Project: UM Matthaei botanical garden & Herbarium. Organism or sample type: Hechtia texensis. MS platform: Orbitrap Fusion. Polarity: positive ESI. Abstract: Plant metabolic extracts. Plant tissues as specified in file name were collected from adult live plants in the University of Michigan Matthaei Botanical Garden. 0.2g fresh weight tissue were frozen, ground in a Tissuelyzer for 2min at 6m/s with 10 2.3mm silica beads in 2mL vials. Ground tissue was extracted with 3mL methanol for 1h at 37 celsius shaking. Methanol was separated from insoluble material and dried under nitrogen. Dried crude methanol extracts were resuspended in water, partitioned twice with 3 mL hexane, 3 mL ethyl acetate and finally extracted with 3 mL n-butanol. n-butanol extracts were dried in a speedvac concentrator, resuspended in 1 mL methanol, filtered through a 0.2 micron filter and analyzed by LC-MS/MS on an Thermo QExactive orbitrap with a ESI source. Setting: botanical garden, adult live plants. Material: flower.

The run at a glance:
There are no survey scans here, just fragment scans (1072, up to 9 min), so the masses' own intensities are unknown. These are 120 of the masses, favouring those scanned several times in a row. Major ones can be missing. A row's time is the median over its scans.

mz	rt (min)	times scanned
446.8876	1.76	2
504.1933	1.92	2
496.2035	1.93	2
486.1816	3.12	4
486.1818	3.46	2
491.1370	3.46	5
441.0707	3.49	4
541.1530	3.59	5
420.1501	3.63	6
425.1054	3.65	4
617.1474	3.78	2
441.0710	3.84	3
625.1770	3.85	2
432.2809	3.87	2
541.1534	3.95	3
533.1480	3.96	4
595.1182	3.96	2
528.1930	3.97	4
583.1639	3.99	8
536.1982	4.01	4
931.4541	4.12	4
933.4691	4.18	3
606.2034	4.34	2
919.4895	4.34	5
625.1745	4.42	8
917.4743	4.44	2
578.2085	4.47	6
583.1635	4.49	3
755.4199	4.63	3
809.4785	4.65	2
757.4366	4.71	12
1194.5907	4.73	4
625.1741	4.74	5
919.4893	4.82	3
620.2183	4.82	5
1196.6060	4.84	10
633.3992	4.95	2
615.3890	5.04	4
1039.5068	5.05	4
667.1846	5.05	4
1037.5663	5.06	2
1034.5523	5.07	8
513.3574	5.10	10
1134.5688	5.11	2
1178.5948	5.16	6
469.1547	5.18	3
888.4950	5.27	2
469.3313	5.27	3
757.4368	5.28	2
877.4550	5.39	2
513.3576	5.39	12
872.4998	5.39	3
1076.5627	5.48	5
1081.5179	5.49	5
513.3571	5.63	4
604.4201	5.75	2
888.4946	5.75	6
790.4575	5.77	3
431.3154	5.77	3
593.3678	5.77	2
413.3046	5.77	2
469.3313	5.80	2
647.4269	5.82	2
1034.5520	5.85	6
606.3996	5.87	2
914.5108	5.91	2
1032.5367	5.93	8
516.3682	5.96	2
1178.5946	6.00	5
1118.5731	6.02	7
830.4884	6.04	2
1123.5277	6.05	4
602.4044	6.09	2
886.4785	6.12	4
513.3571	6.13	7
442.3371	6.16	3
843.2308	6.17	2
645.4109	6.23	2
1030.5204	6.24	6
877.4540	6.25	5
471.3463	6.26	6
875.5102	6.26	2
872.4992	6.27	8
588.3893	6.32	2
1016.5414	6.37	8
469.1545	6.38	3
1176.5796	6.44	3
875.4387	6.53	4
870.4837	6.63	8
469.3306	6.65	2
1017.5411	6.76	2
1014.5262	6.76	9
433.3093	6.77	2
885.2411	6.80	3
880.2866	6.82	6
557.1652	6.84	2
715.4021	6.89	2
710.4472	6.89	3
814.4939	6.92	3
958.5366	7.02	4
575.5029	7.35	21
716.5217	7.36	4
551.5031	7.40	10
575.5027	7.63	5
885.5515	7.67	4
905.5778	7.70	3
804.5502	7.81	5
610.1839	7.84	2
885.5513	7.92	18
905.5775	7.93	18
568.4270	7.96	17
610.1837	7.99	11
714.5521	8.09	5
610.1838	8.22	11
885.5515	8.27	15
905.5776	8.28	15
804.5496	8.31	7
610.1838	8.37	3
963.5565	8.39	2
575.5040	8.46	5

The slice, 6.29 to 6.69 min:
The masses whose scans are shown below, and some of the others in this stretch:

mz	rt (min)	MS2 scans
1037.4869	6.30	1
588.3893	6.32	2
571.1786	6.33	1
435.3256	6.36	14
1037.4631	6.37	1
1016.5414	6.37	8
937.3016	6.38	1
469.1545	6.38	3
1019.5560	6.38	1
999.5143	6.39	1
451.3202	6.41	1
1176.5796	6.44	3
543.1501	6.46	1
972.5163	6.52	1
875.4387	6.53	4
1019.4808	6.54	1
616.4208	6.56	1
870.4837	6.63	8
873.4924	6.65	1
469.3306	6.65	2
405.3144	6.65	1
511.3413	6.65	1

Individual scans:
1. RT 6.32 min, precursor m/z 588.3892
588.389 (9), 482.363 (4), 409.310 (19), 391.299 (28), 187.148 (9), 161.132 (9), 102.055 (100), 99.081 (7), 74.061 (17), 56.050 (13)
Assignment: Fragments: 409.310 C28H41O2+, 391.299 C28H39O+, 102.055 C4H8NO2+, 74.061 C3H8NO+. Composition C34H54NO7+; not identified further. (p = 0.98)

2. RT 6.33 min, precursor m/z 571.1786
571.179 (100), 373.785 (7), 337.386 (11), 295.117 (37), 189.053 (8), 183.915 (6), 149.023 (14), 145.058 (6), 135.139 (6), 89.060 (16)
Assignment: Best ion formula, uncertain: C27H32NaO12+. (p = 0.86)

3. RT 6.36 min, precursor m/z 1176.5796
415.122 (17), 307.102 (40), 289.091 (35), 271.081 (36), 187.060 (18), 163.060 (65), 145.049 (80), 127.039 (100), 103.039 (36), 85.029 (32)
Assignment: Ion C56H90NO25+, likely [M+NH4]+ of C56H86O25; structure open. (p = 0.84)

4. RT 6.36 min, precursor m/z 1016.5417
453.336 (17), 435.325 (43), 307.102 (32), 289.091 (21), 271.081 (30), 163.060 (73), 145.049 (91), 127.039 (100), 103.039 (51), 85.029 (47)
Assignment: Ion C50H82NO20+, likely [M+NH4]+ of C50H78O20; structure open. (p = 0.94)

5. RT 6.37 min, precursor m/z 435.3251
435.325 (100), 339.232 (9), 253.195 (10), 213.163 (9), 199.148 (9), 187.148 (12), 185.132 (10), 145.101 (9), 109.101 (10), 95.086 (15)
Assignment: Fragments: 187.148 C14H19+, 185.132 C14H17+, 95.086 C7H11+. Composition C30H43O2+; not identified further. (p = 1.00)

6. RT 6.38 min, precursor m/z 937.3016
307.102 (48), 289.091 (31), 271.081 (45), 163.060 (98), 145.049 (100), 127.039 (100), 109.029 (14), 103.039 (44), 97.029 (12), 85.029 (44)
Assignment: Composition C36H57O28+; not identified further. (p = 0.95)

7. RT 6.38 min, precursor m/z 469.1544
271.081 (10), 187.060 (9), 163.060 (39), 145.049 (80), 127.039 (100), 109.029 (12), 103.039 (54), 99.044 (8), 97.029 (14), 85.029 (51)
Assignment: Assigned product ions: 163.060 C6H11O5+, 145.049 C6H9O4+, 103.039 C4H7O3+, 85.029 C4H5O2+. Composition C18H29O14+; not identified further. (p = 0.98)

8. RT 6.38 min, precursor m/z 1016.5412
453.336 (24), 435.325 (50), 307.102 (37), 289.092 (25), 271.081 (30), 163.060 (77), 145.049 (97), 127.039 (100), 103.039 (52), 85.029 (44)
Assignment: Ion C50H82NO20+, likely [M+NH4]+ of C50H78O20; structure open. (p = 0.94)

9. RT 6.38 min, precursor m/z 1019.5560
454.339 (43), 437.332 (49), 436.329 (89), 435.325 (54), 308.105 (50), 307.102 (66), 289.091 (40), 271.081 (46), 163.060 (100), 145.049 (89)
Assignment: Best ion formula, uncertain: C50H84NO20+. The selected precursor is its M+1 isotope peak. (p = 0.83)

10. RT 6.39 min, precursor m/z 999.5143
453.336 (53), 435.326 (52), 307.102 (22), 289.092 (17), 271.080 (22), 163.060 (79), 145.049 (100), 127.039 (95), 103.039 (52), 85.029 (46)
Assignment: Comes out with scan 4, and together they fit one molecule, C50H78O20, as [M+NH4]+ there and [M+H]+ here. That would make the ion C50H79O20+.

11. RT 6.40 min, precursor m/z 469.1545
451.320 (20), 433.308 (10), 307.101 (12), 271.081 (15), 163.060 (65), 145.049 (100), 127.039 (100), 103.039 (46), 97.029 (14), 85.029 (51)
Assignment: Composition C18H29O14+; not identified further. (p = 0.98)

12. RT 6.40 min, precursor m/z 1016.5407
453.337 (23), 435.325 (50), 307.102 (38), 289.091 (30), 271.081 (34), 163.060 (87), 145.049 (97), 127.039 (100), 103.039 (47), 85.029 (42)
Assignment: Ion C50H82NO20+, likely [M+NH4]+ of C50H78O20; structure open. (p = 0.94)

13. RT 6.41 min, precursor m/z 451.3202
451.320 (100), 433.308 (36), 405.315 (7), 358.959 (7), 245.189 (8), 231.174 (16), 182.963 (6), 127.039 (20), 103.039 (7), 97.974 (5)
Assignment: Precursor loses CH2O2 to 405.315. Best ion formula, uncertain: C30H43O3+. This scan alone may not settle the call.

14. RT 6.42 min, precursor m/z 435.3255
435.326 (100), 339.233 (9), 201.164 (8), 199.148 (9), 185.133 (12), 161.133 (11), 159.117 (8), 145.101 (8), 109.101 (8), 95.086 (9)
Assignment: Peaks explained: 199.148 C15H19+, 185.133 C14H17+, 161.133 C12H17+, 95.086 C7H11+. Composition C30H43O2+; not identified further. (p = 1.00)

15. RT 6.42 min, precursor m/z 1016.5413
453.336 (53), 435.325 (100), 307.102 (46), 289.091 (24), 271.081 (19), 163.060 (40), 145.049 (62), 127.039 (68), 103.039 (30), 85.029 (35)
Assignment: Assigned ions: 453.336 C30H45O3+, 435.325 C30H43O2+, 307.102 C12H19O9+, 145.049 C6H9O4+. Ion C50H82NO20+, likely [M+NH4]+ of C50H78O20; structure open. (p = 0.93)

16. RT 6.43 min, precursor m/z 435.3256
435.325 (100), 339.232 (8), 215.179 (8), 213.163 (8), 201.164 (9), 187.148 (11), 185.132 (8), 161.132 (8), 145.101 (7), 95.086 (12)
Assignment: Composition C30H43O2+; not identified further. (p = 1.00)

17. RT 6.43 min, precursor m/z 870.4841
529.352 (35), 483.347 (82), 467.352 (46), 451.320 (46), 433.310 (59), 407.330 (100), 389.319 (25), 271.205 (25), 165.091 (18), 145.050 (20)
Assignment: Assigned product ions: 483.347 C31H47O4+, 407.330 C29H43O+. Ion C44H72NO16+, likely [M+NH4]+ of C44H68O16; structure open. (p = 0.94)

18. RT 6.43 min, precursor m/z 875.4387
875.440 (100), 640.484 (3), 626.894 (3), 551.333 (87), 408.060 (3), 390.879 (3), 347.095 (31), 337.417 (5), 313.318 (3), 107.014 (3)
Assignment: Precursor loses C12H20O10 to 551.333. Best ion formula, uncertain: C44H68NaO16+. (p = 0.83).
Structure candidates for C44H68O16 [M+Na]+, most likely first: Rivaloside A, CC(=O)OC1CC2(C)C(CCC3(C)C2CC=C2C4C(=O)C(C)(C)CCC4(C(=O)OC4OC(COC5OC(CO)C(O)C(O)C5O)C(O)C(O)C4O)CCC23C)C(C)(C)C1O: 0.35; not listed: 0.65

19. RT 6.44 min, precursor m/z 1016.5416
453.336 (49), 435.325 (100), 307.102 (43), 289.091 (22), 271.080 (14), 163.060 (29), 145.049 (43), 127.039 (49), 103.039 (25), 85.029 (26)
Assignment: Assigned ions: 453.336 C30H45O3+, 435.325 C30H43O2+, 307.102 C12H19O9+, 145.049 C6H9O4+. Ion C50H82NO20+, likely [M+NH4]+ of C50H78O20; structure open. (p = 0.93)

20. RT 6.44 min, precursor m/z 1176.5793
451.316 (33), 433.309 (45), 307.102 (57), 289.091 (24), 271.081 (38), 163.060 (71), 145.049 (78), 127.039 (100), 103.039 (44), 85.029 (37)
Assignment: Best ion formula, uncertain: C56H90NO25+. (p = 0.84) Class: Prenol lipids.

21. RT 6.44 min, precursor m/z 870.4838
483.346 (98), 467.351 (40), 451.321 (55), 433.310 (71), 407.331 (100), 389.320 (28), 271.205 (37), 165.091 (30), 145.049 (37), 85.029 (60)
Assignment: Fragments: 483.346 C31H47O4+, 433.310 C30H41O2+, 407.331 C29H43O+, 85.029 C4H5O2+. Ion C44H72NO16+, likely [M+NH4]+ of C44H68O16; structure open. (p = 0.93)

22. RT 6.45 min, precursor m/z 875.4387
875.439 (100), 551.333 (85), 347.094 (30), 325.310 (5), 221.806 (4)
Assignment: Precursor loses C12H20O10 to 551.333. Fragments: 551.333 C32H48NaO6+, 347.094 C12H20NaO10+, 325.310 C21H41O2+. [M+Na]+ of C44H68O16; a weak lead is Rivaloside A, CC(=O)OC1CC2(C)C(CCC3(C)C2CC=C2C4C(=O)C(C)(C)CCC4(C(=O)OC4OC(COC5OC(CO)C(O)C(O)C5O)C(O)C(O)C4O)CCC23C)C(C)(C)C1O or something close to it. (p = 0.56)

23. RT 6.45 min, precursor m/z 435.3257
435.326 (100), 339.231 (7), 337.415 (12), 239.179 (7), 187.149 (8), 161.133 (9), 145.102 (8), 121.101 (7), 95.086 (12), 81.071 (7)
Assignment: Fragments: 239.179 C18H23+, 187.149 C14H19+, 161.133 C12H17+, 145.102 C11H13+, 121.101 C9H13+, 95.086 C7H11+. Best ion formula, uncertain: C30H43O2+. (p = 0.76)

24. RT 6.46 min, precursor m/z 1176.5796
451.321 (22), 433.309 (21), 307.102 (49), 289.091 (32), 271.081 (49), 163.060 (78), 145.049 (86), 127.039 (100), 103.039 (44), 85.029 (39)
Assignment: Assigned product ions: 163.060 C6H11O5+, 145.049 C6H9O4+. Ion C56H90NO25+, likely [M+NH4]+ of C56H86O25; structure open. (p = 0.84) Class: Prenol lipids.

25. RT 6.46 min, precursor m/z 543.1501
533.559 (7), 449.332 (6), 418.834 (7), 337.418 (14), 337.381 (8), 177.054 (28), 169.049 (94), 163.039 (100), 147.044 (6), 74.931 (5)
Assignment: Fragment formulas: 177.054 C10H9O3+, 169.049 C8H9O4+, 163.039 C9H7O3+, 147.044 C9H7O2+. Composition C27H27O12+; not identified further. (p = 0.99)

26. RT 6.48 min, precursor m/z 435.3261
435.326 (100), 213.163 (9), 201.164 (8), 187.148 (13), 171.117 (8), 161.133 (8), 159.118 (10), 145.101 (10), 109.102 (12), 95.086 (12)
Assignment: Composition C30H43O2+; not identified further. May be an in-source fragment. (p = 1.00)

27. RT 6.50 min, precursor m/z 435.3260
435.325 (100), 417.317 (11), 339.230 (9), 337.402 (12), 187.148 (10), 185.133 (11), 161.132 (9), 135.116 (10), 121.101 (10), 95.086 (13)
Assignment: Composition C30H43O2+; not identified further. (p = 0.96)

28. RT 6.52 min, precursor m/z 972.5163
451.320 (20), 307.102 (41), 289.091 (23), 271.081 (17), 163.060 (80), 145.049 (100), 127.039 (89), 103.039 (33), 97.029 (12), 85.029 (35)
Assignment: Ion C48H78NO19+, likely [M+NH4]+ of C48H74O19; structure open. (p = 0.96)

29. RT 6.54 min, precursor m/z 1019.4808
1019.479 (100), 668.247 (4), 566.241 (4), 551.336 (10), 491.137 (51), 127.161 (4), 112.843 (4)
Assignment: Best ion formula, uncertain: C50H76NaO20+. (p = 0.57)

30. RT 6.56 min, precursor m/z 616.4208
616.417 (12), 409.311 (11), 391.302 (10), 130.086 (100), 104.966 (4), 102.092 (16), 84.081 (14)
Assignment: Best ion formula, uncertain: C36H58NO7+. Another ion of the same compound would help confirm this. (p = 0.54)

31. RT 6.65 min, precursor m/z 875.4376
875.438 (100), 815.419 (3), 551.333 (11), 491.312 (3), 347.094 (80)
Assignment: Precursor loses C12H20O10 to 551.333. Fragments: 551.333 C32H48NaO6+, 347.094 C12H20NaO10+. Best ion formula, uncertain: C44H68NaO16+. (p = 0.54).
Structure candidates for C44H68O16 [M+Na]+, most likely first: Rivaloside A, CC(=O)OC1CC2(C)C(CCC3(C)C2CC=C2C4C(=O)C(C)(C)CCC4(C(=O)OC4OC(COC5OC(CO)C(O)C(O)C5O)C(O)C(O)C4O)CCC23C)C(C)(C)C1O: 0.11; not listed: 0.89

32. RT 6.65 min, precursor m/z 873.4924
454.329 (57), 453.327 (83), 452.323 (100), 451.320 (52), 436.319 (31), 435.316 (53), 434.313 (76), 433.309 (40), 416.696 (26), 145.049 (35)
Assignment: Best ion formula, uncertain: C43H73N2O16+. Another ion of the same compound would help confirm this. (p = 0.69)

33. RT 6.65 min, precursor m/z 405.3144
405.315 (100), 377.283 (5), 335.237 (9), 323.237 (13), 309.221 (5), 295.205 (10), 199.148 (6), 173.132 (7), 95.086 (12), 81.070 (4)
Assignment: Peaks explained: 335.237 C24H31O+, 323.237 C23H31O+, 295.205 C21H27O+, 199.148 C15H19+, 173.132 C13H17+, 95.086 C7H11+. Best ion formula, uncertain: C29H41O+. (p = 0.59)

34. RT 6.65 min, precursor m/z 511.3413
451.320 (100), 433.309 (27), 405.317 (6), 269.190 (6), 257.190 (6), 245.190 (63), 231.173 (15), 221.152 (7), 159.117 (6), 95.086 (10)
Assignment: Precursor loses C2H4O2 to 451.320. Ion C32H47O5+, likely [M+H]+ of C32H46O5; structure open. (p = 0.84).
Structure candidates, most likely first: ganoderic acid T-Q, CC(=O)OC1CC(C(C)CCC=C(C)C(=O)O)C2(C)CC=C3C(=CCC4C(C)(C)C(=O)CCC34C)C12C as [M+H]+: 0.21; Ganoderic acid V, CC(=O)OC1CC(C(C)CCC=C(C)C(=O)O)C2(C)CCC3=C(C(O)CC4C(C)(C)C(=O)CCC34C)C12C as [M+H-H2O]+: 0.04; not listed: 0.75

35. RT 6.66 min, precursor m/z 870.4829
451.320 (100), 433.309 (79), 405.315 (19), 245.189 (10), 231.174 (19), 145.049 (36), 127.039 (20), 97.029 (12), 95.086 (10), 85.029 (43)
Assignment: Ion C44H72NO16+, likely [M+NH4]+ of C44H68O16; structure open. (p = 0.96)

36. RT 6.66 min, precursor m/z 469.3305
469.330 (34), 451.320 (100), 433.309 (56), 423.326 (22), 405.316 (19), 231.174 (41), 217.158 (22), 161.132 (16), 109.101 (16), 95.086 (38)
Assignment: Composition C30H45O4+; not identified further. (p = 1.00)

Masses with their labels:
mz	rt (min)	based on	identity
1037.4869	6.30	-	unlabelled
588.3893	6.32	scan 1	C34H54NO7+
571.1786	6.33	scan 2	tentatively C27H32NaO12+
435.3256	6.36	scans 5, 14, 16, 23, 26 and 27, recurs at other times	C30H43O2+ (perhaps background, or a peak's tail)
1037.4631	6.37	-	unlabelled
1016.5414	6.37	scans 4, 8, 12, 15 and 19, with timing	probably [M+NH4]+ of the molecule that gives 999.5143 (C50H78O20)
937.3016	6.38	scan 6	C36H57O28+
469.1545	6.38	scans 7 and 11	C18H29O14+
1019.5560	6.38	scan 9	perhaps an isotope peak of C50H84NO20+
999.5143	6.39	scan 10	probably C50H78O20 [M+H]+
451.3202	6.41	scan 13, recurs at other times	tentatively C30H43O3+ (perhaps background, or a peak's tail)
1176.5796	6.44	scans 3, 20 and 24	probably C56H86O25 [M+NH4]+
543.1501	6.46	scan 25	C27H27O12+
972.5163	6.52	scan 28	probably C48H74O19 [M+NH4]+
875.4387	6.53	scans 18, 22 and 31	tentatively Rivaloside A or an isomer, C44H68O16 [M+Na]+
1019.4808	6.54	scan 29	tentatively C50H76NaO20+
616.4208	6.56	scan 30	tentatively C36H58NO7+
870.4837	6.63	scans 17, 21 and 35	probably C44H68O16 [M+NH4]+
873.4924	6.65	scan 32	tentatively C43H73N2O16+
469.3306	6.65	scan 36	C30H45O4+
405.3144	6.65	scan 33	tentatively C29H41O+
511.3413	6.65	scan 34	probably C32H46O5 [M+H]+

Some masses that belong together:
- At 6.39 min, 2 masses probably come from one molecule, C50H78O20: 999.5143 [M+H]+ and 1016.5414 [M+NH4]+.